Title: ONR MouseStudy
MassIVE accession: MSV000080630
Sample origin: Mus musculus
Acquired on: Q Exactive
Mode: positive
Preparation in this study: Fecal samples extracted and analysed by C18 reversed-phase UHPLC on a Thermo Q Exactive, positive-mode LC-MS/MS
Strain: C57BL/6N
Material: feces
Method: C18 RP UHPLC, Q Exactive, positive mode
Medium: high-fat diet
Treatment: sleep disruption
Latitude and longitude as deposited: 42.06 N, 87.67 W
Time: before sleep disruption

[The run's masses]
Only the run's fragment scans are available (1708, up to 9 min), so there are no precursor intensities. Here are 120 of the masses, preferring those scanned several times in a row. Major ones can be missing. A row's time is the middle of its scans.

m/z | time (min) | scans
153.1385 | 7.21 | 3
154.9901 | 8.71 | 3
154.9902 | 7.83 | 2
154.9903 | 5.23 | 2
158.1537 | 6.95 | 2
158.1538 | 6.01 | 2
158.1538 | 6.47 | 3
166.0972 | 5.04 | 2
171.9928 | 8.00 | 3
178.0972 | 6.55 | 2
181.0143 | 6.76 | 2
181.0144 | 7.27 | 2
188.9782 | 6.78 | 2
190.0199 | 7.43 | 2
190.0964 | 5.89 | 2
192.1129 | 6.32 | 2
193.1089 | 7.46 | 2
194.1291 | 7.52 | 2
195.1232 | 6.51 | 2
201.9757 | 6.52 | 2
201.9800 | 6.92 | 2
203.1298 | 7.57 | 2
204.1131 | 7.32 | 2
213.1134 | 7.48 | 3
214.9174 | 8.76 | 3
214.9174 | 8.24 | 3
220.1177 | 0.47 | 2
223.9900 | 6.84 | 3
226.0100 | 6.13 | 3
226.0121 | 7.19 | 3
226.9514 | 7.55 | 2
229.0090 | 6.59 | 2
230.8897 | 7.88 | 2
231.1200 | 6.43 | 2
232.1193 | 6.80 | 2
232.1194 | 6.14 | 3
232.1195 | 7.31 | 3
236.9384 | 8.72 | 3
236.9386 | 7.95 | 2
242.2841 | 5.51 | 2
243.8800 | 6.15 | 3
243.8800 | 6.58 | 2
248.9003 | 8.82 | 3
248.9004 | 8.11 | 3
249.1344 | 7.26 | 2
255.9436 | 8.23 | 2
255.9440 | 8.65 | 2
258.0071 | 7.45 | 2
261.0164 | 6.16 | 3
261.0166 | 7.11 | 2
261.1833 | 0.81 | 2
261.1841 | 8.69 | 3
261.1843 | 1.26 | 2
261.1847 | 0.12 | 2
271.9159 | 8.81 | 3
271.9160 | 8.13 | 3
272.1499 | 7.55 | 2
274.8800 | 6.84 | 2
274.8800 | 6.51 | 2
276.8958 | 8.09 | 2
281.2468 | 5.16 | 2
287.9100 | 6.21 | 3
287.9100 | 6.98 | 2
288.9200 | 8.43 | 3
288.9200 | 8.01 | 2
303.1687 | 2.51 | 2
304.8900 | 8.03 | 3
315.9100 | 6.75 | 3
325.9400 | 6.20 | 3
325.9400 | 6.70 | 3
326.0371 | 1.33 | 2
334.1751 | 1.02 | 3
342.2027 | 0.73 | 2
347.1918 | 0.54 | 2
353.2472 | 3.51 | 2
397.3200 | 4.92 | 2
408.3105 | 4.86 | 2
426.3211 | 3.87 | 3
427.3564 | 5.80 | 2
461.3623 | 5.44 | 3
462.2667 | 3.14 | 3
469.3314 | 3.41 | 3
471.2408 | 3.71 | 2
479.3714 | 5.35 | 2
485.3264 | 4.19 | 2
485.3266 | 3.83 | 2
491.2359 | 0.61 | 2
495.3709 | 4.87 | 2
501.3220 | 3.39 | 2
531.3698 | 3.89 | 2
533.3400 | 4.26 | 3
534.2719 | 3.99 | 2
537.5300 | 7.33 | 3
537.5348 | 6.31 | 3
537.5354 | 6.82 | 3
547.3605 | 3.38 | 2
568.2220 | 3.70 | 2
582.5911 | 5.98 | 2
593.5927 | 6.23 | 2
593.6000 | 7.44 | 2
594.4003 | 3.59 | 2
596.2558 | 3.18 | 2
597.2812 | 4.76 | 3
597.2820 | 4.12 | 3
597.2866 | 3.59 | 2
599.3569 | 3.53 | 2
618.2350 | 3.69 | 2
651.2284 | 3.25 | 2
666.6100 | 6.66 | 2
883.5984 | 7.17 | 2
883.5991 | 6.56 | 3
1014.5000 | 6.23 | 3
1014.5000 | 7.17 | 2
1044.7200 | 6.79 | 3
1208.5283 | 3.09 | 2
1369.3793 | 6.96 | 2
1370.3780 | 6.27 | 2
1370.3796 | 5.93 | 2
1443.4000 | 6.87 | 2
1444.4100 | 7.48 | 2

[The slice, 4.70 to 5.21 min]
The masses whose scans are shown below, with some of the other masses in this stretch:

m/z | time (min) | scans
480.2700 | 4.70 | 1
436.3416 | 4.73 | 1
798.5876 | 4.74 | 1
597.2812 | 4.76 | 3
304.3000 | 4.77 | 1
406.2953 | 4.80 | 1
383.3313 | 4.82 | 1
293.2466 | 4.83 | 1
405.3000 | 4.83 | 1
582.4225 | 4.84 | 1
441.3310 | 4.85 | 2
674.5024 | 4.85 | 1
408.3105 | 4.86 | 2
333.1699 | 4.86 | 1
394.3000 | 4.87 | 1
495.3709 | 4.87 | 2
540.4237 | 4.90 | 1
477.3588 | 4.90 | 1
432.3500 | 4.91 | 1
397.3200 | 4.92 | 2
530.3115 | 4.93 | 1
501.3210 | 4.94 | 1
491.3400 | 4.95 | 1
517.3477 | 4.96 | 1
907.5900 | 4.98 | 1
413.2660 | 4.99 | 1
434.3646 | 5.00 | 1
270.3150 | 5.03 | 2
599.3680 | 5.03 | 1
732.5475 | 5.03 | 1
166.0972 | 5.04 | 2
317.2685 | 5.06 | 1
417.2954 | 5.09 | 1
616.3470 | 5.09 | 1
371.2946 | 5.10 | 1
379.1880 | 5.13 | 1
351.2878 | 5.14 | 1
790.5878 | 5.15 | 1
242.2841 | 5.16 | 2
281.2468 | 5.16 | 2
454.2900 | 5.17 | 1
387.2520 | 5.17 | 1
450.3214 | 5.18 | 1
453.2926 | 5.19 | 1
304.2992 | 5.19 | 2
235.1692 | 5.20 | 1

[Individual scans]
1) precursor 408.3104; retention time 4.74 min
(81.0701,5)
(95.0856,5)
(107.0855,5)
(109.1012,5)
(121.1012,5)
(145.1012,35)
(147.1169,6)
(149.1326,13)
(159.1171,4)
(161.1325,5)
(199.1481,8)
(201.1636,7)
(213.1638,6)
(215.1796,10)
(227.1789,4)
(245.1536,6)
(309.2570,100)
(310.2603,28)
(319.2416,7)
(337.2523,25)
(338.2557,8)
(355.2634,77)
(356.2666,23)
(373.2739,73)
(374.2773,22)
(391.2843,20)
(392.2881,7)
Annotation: Fragment formulas: 373.2739 C24H37O3+, 355.2634 C24H35O2+, 309.2570 C23H33+. Formula C24H38O4, ion [M+NH4]+. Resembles 12-Ketolithocholic acid (CC(CCC(=O)O)C1CCC2C3CCC4CC(O)CCC4(C)C3CC(=O)C12C) but not peak for peak; possibly an isomer. (Steroids and steroid derivatives)

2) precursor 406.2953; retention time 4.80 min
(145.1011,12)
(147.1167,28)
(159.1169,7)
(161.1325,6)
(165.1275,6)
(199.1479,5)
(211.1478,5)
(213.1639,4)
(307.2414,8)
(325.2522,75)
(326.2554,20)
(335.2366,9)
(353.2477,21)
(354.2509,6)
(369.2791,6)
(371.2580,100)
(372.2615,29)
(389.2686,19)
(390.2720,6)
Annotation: Likely formula C24H36O4 ([M+NH4]+, ion C24H40NO4+). Estimated probability 0.98. Class: Steroids and steroid derivatives.
Candidates for C24H36O4 [M+NH4]+, with the chance of each: 3,12-Diketocholanic acid, CC(CCC(=O)O)C1CCC2C3CCC4CC(=O)CCC4(C)C3CC(=O)C12C 0.45; 3,7-Diketocholanic acid, CC(CCC(=O)O)C1CCC2C3C(=O)CC4CC(=O)CCC4(C)C3CCC12C 0.07; other 0.48

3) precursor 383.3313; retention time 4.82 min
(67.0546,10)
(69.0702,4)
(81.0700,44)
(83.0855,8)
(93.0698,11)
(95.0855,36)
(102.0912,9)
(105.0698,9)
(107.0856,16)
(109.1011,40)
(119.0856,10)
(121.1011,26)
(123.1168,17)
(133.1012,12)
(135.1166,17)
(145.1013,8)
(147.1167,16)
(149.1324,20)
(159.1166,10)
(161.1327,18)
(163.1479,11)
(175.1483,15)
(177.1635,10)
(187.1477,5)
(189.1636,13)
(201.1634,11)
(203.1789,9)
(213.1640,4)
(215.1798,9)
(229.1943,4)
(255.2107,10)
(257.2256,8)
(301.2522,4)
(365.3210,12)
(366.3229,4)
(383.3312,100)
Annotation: Composition C27H43O+; not identified further. Estimated probability 0.99. Class: Steroids and steroid derivatives.

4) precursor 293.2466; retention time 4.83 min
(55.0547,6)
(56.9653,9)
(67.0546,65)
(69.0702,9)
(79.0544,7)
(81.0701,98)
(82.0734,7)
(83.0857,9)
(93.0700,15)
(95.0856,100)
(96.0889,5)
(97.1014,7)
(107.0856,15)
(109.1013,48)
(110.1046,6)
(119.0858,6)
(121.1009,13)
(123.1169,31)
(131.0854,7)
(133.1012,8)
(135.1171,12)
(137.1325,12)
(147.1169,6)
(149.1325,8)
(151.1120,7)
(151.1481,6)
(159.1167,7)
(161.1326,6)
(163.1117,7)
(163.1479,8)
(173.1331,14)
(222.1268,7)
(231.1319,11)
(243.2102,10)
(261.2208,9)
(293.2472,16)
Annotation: Tentatively the lipid FA 18:3 methyl ester (C19H32O2, [M+H]+). Estimated probability 0.59.

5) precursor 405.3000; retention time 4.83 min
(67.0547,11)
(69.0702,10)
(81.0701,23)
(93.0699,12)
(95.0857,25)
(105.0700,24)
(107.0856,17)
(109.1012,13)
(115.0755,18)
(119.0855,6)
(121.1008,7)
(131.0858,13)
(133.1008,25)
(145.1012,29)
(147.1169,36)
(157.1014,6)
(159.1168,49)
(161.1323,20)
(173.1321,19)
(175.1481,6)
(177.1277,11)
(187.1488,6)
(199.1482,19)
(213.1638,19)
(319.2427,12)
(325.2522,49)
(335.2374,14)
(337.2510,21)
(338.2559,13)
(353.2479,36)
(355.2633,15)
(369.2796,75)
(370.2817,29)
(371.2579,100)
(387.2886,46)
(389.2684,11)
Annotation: Neutral losses: H2O to 387.2886, 2 H2O to 369.2796. Likely formula C25H40O4 ([M+H]+, ion C25H41O4+). Estimated probability 0.77. Class: Steroids and steroid derivatives.
Candidates for C25H40O4 [M+H]+, with the chance of each: COC(=O)CCC(C)C1CCC2C3C(O)CC4=CC(O)CCC4(C)C3CCC12C 0.07; COC(=O)CCC(C)C1CCC2C3CCC4CC(O)CCC4(C)C34OC4CC12C 0.05; other 0.88

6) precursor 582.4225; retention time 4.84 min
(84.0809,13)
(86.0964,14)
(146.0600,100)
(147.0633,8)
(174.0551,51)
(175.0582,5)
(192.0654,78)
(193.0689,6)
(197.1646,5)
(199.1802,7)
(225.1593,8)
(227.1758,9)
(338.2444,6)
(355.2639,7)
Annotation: Ion formula probably C30H56N5O6+. Estimated probability 0.84. Class: Carboxylic acids and derivatives. A better scan would help confirm this.

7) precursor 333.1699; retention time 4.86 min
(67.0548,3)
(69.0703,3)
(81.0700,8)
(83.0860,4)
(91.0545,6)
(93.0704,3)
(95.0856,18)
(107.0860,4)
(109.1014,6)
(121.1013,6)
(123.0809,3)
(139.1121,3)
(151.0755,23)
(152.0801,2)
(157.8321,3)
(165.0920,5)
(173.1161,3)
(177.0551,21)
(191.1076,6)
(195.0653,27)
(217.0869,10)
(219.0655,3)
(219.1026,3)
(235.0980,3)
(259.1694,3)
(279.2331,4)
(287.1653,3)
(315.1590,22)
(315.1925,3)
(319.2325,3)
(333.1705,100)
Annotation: Composition C19H25O5+; not identified further. Estimated probability 0.99.

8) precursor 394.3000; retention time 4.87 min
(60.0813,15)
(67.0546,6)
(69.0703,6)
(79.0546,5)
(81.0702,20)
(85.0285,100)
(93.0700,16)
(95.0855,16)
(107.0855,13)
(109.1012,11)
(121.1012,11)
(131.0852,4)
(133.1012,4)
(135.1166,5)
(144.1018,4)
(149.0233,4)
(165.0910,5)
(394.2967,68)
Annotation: By mass alone: 95.0855 C7H11+, 93.0700 C7H9+, 85.0285 C4H5O2+, 81.0702 C6H9+, 60.0813 C3H10N+. No confident formula. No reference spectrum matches.

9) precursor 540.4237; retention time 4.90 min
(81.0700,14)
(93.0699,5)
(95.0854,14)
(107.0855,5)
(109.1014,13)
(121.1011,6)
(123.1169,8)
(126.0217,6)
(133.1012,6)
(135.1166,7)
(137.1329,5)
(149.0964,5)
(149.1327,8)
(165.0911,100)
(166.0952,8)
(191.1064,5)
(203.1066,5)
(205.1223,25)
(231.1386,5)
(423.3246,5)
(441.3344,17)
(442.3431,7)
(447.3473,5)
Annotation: Likely formula C31H54O6 ([M+NH4]+, ion C31H58NO6+). A better scan would help confirm this. Estimated probability 0.79.

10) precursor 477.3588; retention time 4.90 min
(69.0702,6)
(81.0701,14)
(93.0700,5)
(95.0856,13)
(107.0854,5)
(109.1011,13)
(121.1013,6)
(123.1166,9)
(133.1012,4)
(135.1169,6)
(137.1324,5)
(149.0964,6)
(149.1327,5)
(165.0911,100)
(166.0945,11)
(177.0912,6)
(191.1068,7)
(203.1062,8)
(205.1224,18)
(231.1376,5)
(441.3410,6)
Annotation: Likely formula C29H48O5 ([M+H]+, ion C29H49O5+). Estimated probability 0.87. Class: Prenol lipids.

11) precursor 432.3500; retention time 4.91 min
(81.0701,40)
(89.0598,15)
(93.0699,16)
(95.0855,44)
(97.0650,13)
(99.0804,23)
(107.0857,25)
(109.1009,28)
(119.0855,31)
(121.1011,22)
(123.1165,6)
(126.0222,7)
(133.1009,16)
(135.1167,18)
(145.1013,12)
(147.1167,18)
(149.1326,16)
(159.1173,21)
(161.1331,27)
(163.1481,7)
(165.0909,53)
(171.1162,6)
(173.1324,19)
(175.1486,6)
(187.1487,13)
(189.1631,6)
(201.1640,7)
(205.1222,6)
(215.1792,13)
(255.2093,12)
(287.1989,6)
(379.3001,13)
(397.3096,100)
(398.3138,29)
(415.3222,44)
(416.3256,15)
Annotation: Neutral losses: NH3 to 415.3222. Ion formula probably C27H46NO3+. A better scan would help confirm this. Estimated probability 0.77.

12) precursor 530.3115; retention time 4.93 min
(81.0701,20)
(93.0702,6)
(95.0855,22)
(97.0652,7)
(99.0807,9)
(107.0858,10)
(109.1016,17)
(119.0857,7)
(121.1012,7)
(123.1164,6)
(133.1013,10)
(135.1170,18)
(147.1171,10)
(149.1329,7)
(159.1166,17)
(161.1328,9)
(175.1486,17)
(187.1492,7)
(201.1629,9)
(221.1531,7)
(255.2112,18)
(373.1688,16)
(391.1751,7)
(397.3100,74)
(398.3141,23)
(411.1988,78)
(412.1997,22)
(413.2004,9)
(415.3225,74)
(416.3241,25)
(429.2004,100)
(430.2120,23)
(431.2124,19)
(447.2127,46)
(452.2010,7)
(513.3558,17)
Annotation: By mass alone: 159.1166 C12H15+, 135.1170 C10H15+, 109.1016 C8H13+, 95.0855 C7H11+, 81.0701 C6H9+. No confident formula. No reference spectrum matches.

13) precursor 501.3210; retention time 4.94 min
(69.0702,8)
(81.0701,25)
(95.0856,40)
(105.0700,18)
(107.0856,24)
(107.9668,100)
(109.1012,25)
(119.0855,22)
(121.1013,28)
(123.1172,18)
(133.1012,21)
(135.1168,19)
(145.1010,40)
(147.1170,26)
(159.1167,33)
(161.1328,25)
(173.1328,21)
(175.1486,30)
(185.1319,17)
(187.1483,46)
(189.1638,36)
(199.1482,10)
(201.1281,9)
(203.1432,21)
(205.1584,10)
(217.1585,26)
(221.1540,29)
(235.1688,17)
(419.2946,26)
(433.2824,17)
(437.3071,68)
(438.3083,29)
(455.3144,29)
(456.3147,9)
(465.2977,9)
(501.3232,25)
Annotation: Neutral losses: CH2O2 to 455.3144, CH2O2 + H2O to 437.3071. Likely formula C30H44O6 ([M+H]+, ion C30H45O6+). A better scan would help confirm this. Estimated probability 0.79.

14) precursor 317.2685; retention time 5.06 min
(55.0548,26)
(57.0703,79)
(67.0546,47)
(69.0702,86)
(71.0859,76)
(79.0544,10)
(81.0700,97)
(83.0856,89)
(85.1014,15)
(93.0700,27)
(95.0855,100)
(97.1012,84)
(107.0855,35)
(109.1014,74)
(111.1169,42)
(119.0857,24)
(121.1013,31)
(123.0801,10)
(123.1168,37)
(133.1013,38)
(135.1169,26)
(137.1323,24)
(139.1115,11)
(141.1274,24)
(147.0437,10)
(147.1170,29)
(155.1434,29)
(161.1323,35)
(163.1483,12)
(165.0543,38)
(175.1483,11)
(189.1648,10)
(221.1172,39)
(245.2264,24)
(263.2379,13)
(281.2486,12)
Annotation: C18H36O4, [M+H]+: 9,10-Dihydroxystearic acid or an isomer (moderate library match). CCCCCCCCC(O)C(O)CCCCCCCC(=O)O The spectrum does not place double bonds or branches. Class: Lipids and lipid-like molecules > Fatty Acyls.

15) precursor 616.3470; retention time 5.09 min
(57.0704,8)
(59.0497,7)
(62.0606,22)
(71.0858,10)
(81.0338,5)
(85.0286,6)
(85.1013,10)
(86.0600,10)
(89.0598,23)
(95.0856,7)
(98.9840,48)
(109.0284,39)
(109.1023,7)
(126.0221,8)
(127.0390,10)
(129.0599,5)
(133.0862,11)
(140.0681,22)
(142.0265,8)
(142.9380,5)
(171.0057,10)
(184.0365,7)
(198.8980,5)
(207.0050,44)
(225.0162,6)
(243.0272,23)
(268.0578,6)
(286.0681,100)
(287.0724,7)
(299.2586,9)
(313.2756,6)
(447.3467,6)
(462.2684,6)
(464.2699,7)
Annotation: Assigned ions: 286.0681 C8H17NO8P+, 207.0050 C6H8O6P+, 109.0284 C6H5O2+, 98.9840 H4O4P+, 89.0598 C4H9O2+, 62.0606 C2H8NO+. Likely formula C27H54NO12P ([M+H]+, ion C27H55NO12P+). Estimated probability 0.77.
Candidates for C27H54NO12P [M+H]+, with the chance of each: CCCCCCCCCCCCCCCC(=O)OCC(O)COC1OC(COP(=O)(O)OCCN)C(O)C(O)C1O (in silico) 0.16; other 0.84

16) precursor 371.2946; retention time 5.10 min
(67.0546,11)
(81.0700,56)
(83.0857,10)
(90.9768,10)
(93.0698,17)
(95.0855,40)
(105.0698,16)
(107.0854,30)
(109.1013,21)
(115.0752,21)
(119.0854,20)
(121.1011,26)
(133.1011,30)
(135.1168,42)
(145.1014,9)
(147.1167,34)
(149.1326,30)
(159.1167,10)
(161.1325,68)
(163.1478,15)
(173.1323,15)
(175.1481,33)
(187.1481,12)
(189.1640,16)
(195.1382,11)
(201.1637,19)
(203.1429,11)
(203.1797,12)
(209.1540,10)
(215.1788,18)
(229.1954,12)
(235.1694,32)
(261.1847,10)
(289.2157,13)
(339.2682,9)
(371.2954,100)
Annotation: Assigned product ions: 175.1481 C13H19+, 161.1325 C12H17+, 147.1167 C11H15+, 135.1168 C10H15+, 95.0855 C7H11+, 81.0700 C6H9+. Composition C25H39O2+; not identified further. Estimated probability 1.00. Class: Steroids and steroid derivatives.

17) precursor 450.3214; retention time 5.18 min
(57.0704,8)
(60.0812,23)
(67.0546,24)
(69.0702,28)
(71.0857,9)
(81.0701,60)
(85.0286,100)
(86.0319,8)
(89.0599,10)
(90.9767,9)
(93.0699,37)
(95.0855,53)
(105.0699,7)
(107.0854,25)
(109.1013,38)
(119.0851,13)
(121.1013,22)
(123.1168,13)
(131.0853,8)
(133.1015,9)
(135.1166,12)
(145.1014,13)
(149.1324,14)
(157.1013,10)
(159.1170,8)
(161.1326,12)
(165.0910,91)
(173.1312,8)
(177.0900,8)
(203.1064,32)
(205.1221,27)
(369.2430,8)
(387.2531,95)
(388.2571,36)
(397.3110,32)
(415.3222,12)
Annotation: Level 3: CAR 19:4;O | C26H43NO5 | [M+H]+. The places of the oxygens and of any double bond are not determined.

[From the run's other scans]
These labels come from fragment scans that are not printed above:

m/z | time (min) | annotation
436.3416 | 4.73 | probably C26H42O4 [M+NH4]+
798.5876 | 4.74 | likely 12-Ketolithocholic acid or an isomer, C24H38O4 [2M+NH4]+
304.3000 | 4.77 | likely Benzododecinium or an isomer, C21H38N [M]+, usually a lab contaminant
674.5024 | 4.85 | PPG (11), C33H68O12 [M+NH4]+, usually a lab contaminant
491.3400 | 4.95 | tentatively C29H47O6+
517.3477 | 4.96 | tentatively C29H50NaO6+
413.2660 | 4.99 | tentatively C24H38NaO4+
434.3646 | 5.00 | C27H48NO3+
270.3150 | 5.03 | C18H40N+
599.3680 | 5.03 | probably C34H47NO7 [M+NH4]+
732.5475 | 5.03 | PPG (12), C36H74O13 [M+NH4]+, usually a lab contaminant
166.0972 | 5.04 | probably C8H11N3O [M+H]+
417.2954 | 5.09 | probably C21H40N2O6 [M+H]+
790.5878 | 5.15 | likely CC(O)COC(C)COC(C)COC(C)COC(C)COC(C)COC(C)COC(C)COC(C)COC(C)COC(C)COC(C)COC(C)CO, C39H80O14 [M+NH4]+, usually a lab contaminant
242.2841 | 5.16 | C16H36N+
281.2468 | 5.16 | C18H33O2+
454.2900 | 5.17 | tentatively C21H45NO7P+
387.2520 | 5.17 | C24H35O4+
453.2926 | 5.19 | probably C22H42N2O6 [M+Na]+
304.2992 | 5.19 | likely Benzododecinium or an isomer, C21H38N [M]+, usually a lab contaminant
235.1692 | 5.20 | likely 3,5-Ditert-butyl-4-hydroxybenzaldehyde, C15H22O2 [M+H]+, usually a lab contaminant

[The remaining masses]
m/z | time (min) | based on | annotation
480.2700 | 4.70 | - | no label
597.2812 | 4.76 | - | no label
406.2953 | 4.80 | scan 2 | probably C24H36O4 [M+NH4]+
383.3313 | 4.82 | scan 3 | C27H43O+
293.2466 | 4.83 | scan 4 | tentatively FA 18:3 methyl ester, C19H32O2 [M+H]+
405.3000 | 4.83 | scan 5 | probably C25H40O4 [M+H]+
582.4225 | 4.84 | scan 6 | tentatively C30H56N5O6+
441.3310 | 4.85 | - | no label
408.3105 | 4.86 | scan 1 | tentatively 12-Ketolithocholic acid or an isomer, C24H38O4 [M+NH4]+
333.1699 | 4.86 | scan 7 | C19H25O5+
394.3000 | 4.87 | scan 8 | no label
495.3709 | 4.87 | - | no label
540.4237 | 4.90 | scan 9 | probably C31H54O6 [M+NH4]+
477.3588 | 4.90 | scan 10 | probably C29H48O5 [M+H]+
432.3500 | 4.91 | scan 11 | tentatively C27H46NO3+
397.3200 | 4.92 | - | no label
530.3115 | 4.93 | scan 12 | no label
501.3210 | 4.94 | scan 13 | probably C30H44O6 [M+H]+
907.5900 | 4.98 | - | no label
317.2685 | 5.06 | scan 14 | tentatively 9,10-Dihydroxystearic acid or an isomer, C18H36O4 [M+H]+
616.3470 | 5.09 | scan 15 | probably C27H54NO12P [M+H]+
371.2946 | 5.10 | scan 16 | C25H39O2+
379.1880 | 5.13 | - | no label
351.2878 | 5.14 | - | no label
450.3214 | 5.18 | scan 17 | CAR 19:4;O, C26H43NO5 [M+H]+